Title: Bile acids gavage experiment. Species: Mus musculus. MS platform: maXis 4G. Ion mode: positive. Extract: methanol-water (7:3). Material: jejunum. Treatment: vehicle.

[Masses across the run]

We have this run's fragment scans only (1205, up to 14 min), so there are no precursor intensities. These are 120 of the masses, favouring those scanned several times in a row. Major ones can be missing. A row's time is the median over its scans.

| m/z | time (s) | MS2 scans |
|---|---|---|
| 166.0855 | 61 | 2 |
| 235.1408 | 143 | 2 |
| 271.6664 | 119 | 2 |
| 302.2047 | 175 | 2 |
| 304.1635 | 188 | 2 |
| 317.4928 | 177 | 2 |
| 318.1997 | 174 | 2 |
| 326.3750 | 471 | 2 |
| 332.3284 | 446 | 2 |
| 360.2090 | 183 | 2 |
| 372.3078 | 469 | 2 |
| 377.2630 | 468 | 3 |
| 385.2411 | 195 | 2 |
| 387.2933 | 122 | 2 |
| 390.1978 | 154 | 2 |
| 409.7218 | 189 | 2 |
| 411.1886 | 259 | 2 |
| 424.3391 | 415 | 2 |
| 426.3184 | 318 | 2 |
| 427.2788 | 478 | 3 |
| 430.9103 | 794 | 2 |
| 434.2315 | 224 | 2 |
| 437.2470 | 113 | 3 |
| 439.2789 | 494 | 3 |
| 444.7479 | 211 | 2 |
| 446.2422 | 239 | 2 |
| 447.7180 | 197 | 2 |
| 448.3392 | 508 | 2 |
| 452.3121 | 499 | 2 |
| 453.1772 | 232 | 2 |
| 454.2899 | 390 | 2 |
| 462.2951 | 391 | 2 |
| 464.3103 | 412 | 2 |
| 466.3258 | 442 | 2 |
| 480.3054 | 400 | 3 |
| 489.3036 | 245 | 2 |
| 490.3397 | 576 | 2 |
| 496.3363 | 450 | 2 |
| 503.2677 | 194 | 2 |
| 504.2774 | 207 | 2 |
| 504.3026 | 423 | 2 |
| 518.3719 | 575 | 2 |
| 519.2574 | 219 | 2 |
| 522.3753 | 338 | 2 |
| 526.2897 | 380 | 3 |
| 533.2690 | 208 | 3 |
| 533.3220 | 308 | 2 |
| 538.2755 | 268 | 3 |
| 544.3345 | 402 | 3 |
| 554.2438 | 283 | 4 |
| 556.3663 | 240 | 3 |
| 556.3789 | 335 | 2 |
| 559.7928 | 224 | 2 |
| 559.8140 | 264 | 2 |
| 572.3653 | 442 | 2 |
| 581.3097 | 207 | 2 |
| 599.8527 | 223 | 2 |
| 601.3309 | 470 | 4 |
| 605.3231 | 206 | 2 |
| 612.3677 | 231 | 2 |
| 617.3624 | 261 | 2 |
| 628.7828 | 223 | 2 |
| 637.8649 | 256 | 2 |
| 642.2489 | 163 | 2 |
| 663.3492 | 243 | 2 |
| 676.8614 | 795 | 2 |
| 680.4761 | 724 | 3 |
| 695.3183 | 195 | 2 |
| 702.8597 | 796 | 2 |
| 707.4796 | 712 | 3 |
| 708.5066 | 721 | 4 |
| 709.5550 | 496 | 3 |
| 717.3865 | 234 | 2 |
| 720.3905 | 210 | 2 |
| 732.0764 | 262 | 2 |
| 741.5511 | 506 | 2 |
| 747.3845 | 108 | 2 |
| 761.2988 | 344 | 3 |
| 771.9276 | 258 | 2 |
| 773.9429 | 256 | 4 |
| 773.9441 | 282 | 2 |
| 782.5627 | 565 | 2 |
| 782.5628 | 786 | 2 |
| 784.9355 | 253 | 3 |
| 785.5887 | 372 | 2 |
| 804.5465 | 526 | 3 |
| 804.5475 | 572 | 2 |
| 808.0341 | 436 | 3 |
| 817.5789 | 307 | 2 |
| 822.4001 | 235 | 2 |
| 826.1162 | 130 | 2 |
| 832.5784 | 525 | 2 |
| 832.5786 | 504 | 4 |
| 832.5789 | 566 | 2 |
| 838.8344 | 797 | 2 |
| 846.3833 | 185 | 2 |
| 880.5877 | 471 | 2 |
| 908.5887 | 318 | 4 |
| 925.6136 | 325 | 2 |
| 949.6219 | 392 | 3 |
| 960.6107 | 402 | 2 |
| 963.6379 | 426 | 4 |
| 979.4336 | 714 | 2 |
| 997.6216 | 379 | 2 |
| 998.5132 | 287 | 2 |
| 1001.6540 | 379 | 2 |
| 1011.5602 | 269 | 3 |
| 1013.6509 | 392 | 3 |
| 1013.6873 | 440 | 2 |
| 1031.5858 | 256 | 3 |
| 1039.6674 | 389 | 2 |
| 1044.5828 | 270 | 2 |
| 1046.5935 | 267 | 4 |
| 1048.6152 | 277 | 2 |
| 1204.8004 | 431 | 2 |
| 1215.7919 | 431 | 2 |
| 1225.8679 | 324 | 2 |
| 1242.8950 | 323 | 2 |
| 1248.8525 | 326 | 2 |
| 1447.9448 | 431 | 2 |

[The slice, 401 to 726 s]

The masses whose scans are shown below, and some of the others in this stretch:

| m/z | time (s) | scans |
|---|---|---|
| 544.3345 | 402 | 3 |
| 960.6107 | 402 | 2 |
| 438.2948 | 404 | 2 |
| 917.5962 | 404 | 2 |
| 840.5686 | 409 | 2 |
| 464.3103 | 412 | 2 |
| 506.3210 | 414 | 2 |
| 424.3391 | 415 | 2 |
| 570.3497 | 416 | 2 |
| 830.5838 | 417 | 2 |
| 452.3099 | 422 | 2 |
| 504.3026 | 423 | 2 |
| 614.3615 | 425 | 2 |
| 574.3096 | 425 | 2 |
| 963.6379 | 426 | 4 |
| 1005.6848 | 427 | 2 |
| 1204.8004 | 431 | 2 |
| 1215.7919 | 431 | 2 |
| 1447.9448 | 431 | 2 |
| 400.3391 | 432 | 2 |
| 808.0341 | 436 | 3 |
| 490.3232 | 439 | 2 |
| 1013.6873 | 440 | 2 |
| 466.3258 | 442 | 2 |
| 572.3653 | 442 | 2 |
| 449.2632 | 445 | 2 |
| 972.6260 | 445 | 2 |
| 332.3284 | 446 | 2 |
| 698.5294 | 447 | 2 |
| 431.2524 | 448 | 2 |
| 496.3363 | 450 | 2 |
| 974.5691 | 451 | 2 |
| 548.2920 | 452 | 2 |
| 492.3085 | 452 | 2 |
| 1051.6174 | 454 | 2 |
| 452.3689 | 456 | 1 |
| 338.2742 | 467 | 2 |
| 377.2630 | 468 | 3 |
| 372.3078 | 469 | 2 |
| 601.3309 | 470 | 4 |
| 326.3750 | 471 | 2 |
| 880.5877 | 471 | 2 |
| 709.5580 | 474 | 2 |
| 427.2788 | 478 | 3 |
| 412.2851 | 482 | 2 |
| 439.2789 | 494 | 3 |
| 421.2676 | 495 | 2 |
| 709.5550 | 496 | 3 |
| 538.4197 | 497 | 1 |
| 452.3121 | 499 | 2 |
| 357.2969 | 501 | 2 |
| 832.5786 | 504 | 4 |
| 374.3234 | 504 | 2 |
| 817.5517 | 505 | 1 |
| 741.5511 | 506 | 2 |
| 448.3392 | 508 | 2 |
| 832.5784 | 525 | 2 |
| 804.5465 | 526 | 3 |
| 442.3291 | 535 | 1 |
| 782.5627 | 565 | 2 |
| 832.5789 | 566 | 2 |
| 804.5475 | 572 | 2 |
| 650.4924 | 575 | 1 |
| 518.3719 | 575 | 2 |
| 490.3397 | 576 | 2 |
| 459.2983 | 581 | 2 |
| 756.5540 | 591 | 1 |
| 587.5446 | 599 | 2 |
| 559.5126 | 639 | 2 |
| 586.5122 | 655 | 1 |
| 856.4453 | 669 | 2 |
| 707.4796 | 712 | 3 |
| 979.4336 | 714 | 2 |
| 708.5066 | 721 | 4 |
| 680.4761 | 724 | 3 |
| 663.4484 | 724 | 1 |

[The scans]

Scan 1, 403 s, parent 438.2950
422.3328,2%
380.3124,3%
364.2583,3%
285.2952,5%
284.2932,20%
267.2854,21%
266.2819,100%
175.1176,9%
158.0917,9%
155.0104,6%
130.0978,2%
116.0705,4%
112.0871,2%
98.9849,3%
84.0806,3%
Composition C21H45NO6P+; not identified further. This scan alone may not settle the call.

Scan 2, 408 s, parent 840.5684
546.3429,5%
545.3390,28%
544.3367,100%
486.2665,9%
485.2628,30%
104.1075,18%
A weak lead: PC 36:2;O2, C44H84NO10P, [M+Na]+. This ion alone may not settle the call.
Fragment ions:
- 104.1075: C5H14NO+
- 485.2628: C23H43NaO7P+

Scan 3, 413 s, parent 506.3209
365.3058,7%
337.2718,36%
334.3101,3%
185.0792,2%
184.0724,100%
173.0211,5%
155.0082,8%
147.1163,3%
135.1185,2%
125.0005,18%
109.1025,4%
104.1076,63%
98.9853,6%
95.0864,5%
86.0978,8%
Composition C25H49NO7P+; not identified further. Class: Glycerophospholipids.
Fragment ions:
- 95.0864: C7H11+
- 104.1076: C5H14NO+
- 125.0005: C2H6O4P+
- 173.0211: C3H10O6P+
- 184.0724: C5H15NO4P+
- 337.2718: C21H37O3+
- 365.3058: C23H41O3+

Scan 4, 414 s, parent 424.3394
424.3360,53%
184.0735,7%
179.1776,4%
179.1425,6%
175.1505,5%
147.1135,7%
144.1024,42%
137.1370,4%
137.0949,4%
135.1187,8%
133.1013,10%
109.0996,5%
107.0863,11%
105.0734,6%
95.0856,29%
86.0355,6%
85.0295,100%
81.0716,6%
Fragments with one fitting formula: 144.1024 C7H14NO2+, 133.1013 C10H13+, 107.0863 C8H11+, 95.0856 C7H11+.

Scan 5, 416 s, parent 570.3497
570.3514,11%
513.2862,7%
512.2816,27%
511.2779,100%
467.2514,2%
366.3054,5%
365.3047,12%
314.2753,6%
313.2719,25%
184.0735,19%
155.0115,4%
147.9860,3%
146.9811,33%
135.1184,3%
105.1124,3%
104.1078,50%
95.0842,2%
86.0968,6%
Composition C28H54NNaO7P+; not identified further. Class: Glycerophospholipids.
Fragment ions:
- 86.0968: C5H12N+
- 104.1078: C5H14NO+
- 146.9811: C2H5NaO4P+
- 313.2719: C19H37O3+
- 365.3047: C23H41O3+
- 511.2779: C25H45NaO7P+
- 570.3514: C28H54NNaO7P+ precursor

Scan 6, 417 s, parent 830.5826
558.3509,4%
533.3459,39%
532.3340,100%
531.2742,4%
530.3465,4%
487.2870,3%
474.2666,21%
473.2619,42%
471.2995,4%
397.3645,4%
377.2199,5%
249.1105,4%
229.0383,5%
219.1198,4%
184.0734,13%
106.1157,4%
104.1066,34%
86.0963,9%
Fragments with one fitting formula: 104.1066 C5H14NO+, 86.0963 C5H12N+. Often a marker: 104.1066 (choline); isomers are possible.

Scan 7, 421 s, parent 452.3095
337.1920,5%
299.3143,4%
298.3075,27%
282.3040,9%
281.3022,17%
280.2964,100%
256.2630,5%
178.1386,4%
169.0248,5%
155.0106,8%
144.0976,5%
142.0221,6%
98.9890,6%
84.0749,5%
Composition C22H47NO6P+; not identified further. This scan alone may not settle the call.

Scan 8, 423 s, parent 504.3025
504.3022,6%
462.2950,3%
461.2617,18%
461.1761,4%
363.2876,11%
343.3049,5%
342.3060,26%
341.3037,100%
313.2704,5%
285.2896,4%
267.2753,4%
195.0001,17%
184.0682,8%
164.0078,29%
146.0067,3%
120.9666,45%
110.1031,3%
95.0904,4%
Composition C23H48NNaO7P+; not identified further. Class: Glycerophospholipids.
Fragment ions:
- 164.0078: C2H8NNaO4P+
- 341.3037: C21H41O3+
- 363.2876: C21H40NaO3+
- 461.2617: C21H43NaO7P+
- 504.3022: C23H48NNaO7P+ precursor

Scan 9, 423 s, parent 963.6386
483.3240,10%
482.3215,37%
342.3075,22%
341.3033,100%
Tentative composition C46H97N2O14P2+. Class: Glycerophospholipids.
Fragment ions:
- 341.3033: C21H41O3+

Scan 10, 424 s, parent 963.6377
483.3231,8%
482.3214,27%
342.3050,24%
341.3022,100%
Tentative composition C46H97N2O14P2+.

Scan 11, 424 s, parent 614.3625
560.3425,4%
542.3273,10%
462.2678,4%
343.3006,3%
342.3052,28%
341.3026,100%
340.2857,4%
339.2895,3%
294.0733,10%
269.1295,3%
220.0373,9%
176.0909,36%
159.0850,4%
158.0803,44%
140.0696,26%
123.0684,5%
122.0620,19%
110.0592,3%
Tentative composition C28H57NO11P+. This ion alone may not settle the call.

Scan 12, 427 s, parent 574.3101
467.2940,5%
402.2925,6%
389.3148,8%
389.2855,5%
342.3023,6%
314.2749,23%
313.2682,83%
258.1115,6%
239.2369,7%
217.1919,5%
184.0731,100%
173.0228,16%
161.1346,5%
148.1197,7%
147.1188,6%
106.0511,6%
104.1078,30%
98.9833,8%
Composition C28H49NO9P+; not identified further.
Fragment ions:
- 98.9833: H4O4P+
- 104.1078: C5H14NO+
- 184.0731: C5H15NO4P+
- 239.2369: C16H31O+
- 258.1115: C15H16NO3+
- 467.2940: C26H44O5P+
Structure candidates for C28H50NO10P [M+H-H2O]+, most likely first:
- 2-(prostaglandin E2)-glycero-3-phosphocholine, CCCCCC(O)C=CC1C(O)CC(=O)C1CC=CCCCC(=O)OC(CO)COP(=O)([O-])OCC[N+](C)(C)C: 0.15
- 2-(prostaglandin H2)-glycero-3-phosphocholine, CCCCCC(O)C=CC1C2CC(OO2)C1CC=CCCCC(=O)OC(CO)COP(=O)([O-])OCC[N+](C)(C)C: 0.11
- none of these: 0.74

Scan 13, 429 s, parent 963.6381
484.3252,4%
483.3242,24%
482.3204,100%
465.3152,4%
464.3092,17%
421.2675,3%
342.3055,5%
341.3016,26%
Composition C46H97N2O14P2+; not identified further. Class: Glycerophospholipids.

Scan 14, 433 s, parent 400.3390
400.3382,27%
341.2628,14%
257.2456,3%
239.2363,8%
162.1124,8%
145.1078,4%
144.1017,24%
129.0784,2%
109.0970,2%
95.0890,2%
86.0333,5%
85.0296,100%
Composition C23H46NO4+; not identified further. This scan alone may not settle the call.

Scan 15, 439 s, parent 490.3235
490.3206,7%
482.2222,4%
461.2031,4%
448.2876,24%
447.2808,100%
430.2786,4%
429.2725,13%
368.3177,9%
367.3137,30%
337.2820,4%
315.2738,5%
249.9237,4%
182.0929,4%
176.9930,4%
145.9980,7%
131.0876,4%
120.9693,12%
Composition C23H50NNaO6P+; not identified further. This ion alone may not settle the call.

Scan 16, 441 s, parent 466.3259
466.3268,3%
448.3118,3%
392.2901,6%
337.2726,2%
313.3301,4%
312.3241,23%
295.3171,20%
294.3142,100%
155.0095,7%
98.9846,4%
Composition C23H49NO6P+; not identified further. Class: Glycerophospholipids.
Fragment ions:
- 155.0095: C3H8O5P+
- 294.3142: C20H40N+
- 312.3241: C20H42NO+
- 392.2901: C20H43NO4P+
- 466.3268: C23H49NO6P+ precursor

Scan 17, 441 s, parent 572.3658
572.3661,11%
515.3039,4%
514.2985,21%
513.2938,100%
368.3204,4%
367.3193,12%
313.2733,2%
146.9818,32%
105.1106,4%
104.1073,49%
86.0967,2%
C28H56NNaO7P+; most likely C28H56NO7P as [M+Na]+. No structure assigned. Class: Glycerophospholipids.
Fragment ions:
- 104.1073: C5H14NO+
- 146.9818: C2H5NaO4P+
- 513.2938: C25H47NaO7P+
- 572.3661: C28H56NNaO7P+ precursor

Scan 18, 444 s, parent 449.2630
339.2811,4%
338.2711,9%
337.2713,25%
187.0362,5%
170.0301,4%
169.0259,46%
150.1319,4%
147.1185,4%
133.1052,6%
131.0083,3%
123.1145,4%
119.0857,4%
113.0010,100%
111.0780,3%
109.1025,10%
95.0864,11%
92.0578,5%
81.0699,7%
Composition C22H42O7P+; not identified further. This scan alone may not settle the call.

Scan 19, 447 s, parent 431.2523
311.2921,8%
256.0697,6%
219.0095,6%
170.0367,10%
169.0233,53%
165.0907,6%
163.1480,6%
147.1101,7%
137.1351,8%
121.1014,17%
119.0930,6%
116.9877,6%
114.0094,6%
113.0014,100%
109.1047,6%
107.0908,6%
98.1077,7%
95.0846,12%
Fragments with one fitting formula: 169.0233 C6H5N2O4+, 163.1480 C12H19+, 121.1014 C9H13+, 95.0846 C7H11+.

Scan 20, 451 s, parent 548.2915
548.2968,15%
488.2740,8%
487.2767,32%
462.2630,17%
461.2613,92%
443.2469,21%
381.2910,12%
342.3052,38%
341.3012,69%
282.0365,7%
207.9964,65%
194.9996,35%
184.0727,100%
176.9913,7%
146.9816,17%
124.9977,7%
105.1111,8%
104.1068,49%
Composition C24H48NNaO9P+; not identified further. Class: Glycerophospholipids.
Fragment ions:
- 104.1068: C5H14NO+
- 146.9816: C2H5NaO4P+
- 176.9913: C3H7NaO5P+
- 487.2767: C23H45NaO7P+
- 488.2740: C22H44NNaO7P+
- 548.2968: C24H48NNaO9P+ precursor

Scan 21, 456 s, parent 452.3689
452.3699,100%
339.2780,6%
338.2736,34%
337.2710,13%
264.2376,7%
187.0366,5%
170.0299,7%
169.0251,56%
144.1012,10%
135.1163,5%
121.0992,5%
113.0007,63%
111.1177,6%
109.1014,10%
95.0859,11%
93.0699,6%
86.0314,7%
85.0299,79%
Fragments with one fitting formula: 135.1163 C10H15+, 111.1177 C8H15+, 109.1014 C8H13+, 95.0859 C7H11+, 93.0699 C7H9+.

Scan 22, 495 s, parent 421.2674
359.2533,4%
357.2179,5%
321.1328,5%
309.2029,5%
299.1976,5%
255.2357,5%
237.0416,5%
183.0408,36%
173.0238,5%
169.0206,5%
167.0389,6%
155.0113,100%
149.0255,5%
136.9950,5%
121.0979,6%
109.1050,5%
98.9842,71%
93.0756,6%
Tentative composition C21H42O6P+. This ion alone may not settle the call.
Fragment ions:
- 98.9842: H4O4P+
- 155.0113: C3H8O5P+
- 183.0408: C5H12O5P+
- 299.1976: C13H32O5P+
- 357.2179: C19H34O4P+

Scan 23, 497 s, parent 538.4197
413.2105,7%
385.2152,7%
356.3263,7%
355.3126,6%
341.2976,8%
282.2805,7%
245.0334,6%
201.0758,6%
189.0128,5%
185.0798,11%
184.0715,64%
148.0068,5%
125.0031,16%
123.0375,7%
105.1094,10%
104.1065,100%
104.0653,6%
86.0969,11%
Fragments with one fitting formula: 104.1065 C5H14NO+, 86.0969 C5H12N+. Often a marker: 104.1065 (choline); isomers are possible.

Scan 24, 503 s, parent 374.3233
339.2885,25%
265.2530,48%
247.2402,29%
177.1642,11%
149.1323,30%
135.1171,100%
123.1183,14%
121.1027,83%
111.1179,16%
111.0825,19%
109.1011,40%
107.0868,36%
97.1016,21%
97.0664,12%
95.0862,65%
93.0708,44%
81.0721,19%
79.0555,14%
C21H40O4, seen as [M+NH4]+: MG 18:1. (monoacylglycerol).
Fragment ions:
- 93.0708: C7H9+
- 95.0862: C7H11+
- 97.1016: C7H13+
- 109.1011: C8H13+
- 135.1171: C10H15+
- 149.1323: C11H17+
- 177.1642: C13H21+
- 265.2530: C18H33O+
- 339.2885: C21H39O3+

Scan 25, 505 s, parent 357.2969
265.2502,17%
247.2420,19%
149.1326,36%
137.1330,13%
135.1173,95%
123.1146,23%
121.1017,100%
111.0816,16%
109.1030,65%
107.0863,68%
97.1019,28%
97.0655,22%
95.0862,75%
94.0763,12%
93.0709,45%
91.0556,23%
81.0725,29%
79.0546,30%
Appears at about the same time as scan 24, and the two masses fit one molecule, C21H40O4, as [M+NH4]+ there and [M+H]+ here. [M+H]+ of C21H40O4. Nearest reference: MG 18:1; the fit is partial. Compound class: monoacylglycerol.
Fragment ions:
- 79.0546: C6H7+
- 95.0862: C7H11+
- 97.0655: C6H9O+
- 97.1019: C7H13+
- 107.0863: C8H11+
- 121.1017: C9H13+
- 135.1173: C10H15+
- 137.1330: C10H17+
- 149.1326: C11H17+
- 247.2420: C18H31+

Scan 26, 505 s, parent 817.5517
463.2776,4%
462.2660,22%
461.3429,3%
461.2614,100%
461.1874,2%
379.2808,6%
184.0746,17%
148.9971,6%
Tentative composition C47H79NO8P+. The selected precursor is its M+1 isotope peak.

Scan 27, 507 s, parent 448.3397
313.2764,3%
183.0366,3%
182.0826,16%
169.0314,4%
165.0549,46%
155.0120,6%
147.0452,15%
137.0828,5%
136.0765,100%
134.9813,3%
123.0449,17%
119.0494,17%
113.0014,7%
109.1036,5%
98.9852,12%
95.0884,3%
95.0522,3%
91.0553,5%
Composition C27H46NO4+; not identified further. Class: Carboxylic acids and derivatives.
Fragment ions:
- 119.0494: C8H7O+
- 123.0449: C7H7O2+
- 136.0765: C8H10NO+
- 165.0549: C9H9O3+

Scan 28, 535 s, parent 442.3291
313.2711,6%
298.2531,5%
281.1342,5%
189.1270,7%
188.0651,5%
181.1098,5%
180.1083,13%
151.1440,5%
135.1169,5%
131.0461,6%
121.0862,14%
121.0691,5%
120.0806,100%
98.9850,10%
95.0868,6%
Composition C28H44NO3+; not identified further.
Fragment ions:
- 120.0806: C8H10N+
- 135.1169: C10H15+
- 189.1270: C13H17O+
- 298.2531: C21H32N+

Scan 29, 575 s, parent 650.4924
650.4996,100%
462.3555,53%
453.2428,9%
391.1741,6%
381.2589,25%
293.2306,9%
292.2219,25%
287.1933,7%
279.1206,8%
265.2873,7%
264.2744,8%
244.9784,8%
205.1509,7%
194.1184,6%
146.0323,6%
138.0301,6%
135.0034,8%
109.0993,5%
Tentative composition C36H69NNaO7+.
Fragment ions:
- 138.0301: C7H6O3+•
- 194.1184: C11H16NO2+
- 265.2873: C19H37+
- 279.1206: C13H20NaO5+
- 293.2306: C15H33O5+
- 381.2589: C20H38NaO5+
- 462.3555: C26H49NNaO4+
- 650.4996: C36H69NNaO7+ precursor

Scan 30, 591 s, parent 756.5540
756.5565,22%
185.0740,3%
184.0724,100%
C42H79NO8P+; most likely C42H78NO8P as [M+H]+. No structure assigned. Class: Glycerophospholipids.
Fragment ions:
- 184.0724: C5H15NO4P+
- 756.5565: C42H79NO8P+ precursor

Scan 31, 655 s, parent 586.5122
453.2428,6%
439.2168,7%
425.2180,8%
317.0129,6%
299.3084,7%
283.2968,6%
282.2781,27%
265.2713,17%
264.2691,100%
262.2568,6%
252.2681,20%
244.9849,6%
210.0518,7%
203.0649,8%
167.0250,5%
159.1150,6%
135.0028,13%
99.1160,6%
Likely the lipid Cer 38:5;O2 (C38H67NO3, [M+H]+). This scan alone may not settle the call.
Fragment ions:
- 99.1160: C7H15+
- 252.2681: C17H34N+
- 264.2691: C18H34N+
- 282.2781: C18H36NO+

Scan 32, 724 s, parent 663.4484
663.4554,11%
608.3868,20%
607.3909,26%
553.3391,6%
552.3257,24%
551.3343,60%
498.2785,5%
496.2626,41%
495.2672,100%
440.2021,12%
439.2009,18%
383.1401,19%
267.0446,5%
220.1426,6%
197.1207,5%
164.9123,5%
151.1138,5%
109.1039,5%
[M+H]+ of Tris(2,4-di-tert-butylphenyl)phosphate (C42H63O4P); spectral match. C(C)(C)(C)c1cc(C(C)(C)C)ccc1OP(=O)(Oc1ccc(C(C)(C)C)cc1C(C)(C)C)Oc1ccc(C(C)(C)C)cc1C(C)(C)C. Belongs to Organic acids and derivatives / Organic phosphoric acids and derivatives.
Fragment ions:
- 383.1401: C22H24O4P+
- 439.2009: C26H32O4P+
- 495.2672: C30H40O4P+
- 607.3909: C38H56O4P+
- 663.4554: C42H64O4P+ precursor

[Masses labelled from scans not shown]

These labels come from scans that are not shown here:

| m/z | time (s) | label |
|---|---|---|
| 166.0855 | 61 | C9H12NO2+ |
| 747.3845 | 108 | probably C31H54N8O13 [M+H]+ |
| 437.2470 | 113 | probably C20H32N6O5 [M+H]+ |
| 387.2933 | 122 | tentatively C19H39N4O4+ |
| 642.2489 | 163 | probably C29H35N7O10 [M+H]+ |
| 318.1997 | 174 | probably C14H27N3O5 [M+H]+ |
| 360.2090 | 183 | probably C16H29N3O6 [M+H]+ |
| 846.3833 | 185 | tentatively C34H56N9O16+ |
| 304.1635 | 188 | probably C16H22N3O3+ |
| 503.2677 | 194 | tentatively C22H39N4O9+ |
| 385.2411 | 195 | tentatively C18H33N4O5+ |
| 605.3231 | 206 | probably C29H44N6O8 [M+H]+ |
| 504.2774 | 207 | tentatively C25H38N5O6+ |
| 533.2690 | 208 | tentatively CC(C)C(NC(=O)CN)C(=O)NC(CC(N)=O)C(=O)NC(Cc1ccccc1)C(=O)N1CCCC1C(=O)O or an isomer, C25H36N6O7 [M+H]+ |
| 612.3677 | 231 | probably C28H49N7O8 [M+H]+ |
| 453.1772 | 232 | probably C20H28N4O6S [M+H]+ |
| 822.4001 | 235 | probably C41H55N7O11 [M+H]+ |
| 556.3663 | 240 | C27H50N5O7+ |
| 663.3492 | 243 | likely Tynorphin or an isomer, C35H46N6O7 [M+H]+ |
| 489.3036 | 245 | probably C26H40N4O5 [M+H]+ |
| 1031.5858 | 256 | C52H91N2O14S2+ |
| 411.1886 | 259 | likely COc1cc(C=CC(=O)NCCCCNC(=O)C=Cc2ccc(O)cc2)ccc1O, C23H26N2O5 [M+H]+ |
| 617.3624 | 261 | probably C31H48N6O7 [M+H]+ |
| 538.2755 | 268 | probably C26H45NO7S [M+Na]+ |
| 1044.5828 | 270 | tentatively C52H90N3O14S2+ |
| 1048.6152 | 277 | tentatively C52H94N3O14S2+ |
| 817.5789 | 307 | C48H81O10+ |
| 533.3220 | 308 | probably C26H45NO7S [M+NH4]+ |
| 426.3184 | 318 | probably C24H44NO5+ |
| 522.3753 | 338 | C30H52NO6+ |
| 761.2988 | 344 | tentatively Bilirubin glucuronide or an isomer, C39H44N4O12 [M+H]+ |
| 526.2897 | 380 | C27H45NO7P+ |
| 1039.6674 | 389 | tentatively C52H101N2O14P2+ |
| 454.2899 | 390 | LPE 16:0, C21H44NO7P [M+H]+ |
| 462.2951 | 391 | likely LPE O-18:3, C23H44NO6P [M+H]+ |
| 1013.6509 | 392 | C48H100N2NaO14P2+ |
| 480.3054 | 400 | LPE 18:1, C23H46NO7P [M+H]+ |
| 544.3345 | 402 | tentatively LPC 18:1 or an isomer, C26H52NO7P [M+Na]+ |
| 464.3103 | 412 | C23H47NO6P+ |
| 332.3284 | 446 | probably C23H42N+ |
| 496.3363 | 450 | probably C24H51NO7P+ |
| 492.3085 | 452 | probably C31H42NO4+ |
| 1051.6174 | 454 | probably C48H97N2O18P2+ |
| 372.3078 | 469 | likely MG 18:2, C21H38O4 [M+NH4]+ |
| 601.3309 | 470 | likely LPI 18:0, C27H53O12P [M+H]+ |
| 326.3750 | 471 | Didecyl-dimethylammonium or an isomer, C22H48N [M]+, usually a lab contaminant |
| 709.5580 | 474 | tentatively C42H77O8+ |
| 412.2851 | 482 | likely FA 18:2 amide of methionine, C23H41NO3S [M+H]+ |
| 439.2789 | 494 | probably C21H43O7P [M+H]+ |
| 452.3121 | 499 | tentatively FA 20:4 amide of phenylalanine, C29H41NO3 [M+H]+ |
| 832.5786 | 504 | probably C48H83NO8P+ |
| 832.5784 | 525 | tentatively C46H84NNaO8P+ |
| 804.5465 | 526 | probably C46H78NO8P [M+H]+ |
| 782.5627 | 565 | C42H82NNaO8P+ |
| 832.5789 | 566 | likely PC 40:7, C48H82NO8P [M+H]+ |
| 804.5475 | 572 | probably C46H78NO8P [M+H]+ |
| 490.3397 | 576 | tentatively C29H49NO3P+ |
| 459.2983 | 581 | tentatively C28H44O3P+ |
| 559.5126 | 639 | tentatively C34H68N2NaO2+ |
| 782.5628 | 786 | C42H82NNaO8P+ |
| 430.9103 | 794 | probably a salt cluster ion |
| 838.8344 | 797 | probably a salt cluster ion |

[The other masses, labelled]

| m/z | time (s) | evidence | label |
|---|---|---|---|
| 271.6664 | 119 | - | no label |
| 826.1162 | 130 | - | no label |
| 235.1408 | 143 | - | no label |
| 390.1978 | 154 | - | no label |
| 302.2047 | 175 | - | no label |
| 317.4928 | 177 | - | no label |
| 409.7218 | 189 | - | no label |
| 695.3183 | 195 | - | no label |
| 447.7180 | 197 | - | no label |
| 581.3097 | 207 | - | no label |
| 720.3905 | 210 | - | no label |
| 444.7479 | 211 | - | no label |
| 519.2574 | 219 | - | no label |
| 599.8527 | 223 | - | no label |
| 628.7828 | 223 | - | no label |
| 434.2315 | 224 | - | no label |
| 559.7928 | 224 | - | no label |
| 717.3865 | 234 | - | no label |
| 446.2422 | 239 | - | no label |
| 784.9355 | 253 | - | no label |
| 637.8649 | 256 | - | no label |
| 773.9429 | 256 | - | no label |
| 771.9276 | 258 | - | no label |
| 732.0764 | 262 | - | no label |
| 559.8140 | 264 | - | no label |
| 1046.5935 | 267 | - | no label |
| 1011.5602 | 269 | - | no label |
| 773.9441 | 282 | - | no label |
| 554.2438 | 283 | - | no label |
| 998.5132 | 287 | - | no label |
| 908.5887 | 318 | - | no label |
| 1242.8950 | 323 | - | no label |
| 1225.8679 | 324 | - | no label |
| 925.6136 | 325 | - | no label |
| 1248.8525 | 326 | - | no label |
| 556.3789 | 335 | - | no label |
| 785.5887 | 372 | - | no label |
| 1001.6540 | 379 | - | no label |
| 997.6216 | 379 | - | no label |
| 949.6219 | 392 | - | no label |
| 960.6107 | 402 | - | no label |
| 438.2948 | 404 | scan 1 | probably C21H45NO6P+ |
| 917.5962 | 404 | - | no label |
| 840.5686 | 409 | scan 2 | tentatively PC 36:2;O2, C44H84NO10P [M+Na]+ |
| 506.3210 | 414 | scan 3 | C25H49NO7P+ |
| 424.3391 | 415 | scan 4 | no label |
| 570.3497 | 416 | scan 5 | C28H54NNaO7P+ |
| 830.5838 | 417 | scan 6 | no label |
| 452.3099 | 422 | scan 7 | probably C22H47NO6P+ |
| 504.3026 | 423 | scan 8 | C23H48NNaO7P+ |
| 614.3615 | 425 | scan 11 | tentatively C28H57NO11P+ |
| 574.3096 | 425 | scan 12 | C28H49NO9P+ |
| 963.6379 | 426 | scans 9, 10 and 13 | tentatively C46H97N2O14P2+ |
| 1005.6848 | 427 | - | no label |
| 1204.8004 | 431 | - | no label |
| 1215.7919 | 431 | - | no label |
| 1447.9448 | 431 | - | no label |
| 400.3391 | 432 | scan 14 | probably C23H46NO4+ |
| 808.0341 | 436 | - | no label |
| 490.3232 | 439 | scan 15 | probably C23H50NNaO6P+ |
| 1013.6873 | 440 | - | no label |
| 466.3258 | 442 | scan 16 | C23H49NO6P+ |
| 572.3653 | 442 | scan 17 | probably C28H56NO7P [M+Na]+ |
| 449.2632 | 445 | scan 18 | probably C22H42O7P+ |
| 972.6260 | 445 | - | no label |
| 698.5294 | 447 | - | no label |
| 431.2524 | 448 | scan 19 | no label |
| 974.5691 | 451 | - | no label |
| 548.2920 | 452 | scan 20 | C24H48NNaO9P+ |
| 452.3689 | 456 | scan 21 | no label |
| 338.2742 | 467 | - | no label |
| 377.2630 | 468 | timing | probably [M+Na]+ of the molecule that gives 372.3078 (likely MG 18:2) |
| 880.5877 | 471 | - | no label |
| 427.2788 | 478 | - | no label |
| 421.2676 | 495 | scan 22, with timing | probably [M+H-H2O]+ of the molecule that gives 439.2789 (C21H43O7P) |
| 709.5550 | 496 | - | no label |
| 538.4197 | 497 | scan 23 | no label |
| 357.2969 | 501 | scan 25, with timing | probably [M+H]+ of the molecule that gives 374.3234 (putatively MG 18:1) |
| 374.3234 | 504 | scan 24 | putatively MG 18:1, C21H40O4 [M+NH4]+ |
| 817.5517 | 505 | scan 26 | perhaps an isotope peak of C47H79NO8P+ |
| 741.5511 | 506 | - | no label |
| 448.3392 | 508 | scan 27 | C27H46NO4+ |
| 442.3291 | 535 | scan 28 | C28H44NO3+ |
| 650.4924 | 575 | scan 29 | tentatively C36H69NNaO7+ |
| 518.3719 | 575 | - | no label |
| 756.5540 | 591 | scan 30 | probably C42H78NO8P [M+H]+ |
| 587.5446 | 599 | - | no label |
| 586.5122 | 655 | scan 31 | likely Cer 38:5;O2, C38H67NO3 [M+H]+ |
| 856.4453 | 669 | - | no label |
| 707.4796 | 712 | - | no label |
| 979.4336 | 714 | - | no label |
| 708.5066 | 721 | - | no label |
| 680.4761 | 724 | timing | probably [M+NH4]+ of the molecule that gives 663.4484 (putatively Tris(2,4-di-tert-butylphenyl)phosphate), usually a lab contaminant |
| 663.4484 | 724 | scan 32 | putatively Tris(2,4-di-tert-butylphenyl)phosphate, C42H63O4P [M+H]+, usually a lab contaminant |
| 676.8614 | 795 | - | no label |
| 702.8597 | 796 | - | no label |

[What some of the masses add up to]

- At 469 s, 2 masses probably come from one molecule, likely MG 18:2 (C21H38O4): 372.3078 [M+NH4]+ and 377.2630 [M+Na]+.
- At 494 s, 2 masses probably come from one molecule, C21H43O7P: 439.2789 [M+H]+ and 421.2676 [M+H-H2O]+.
- At 504 s, 2 masses probably come from one molecule, putatively MG 18:1 (C21H40O4): 374.3234 [M+NH4]+ and 357.2969 [M+H]+.
- At 724 s, 2 masses probably come from one molecule, putatively Tris(2,4-di-tert-butylphenyl)phosphate (C42H63O4P), usually a lab contaminant: 663.4484 [M+H]+ and 680.4761 [M+NH4]+.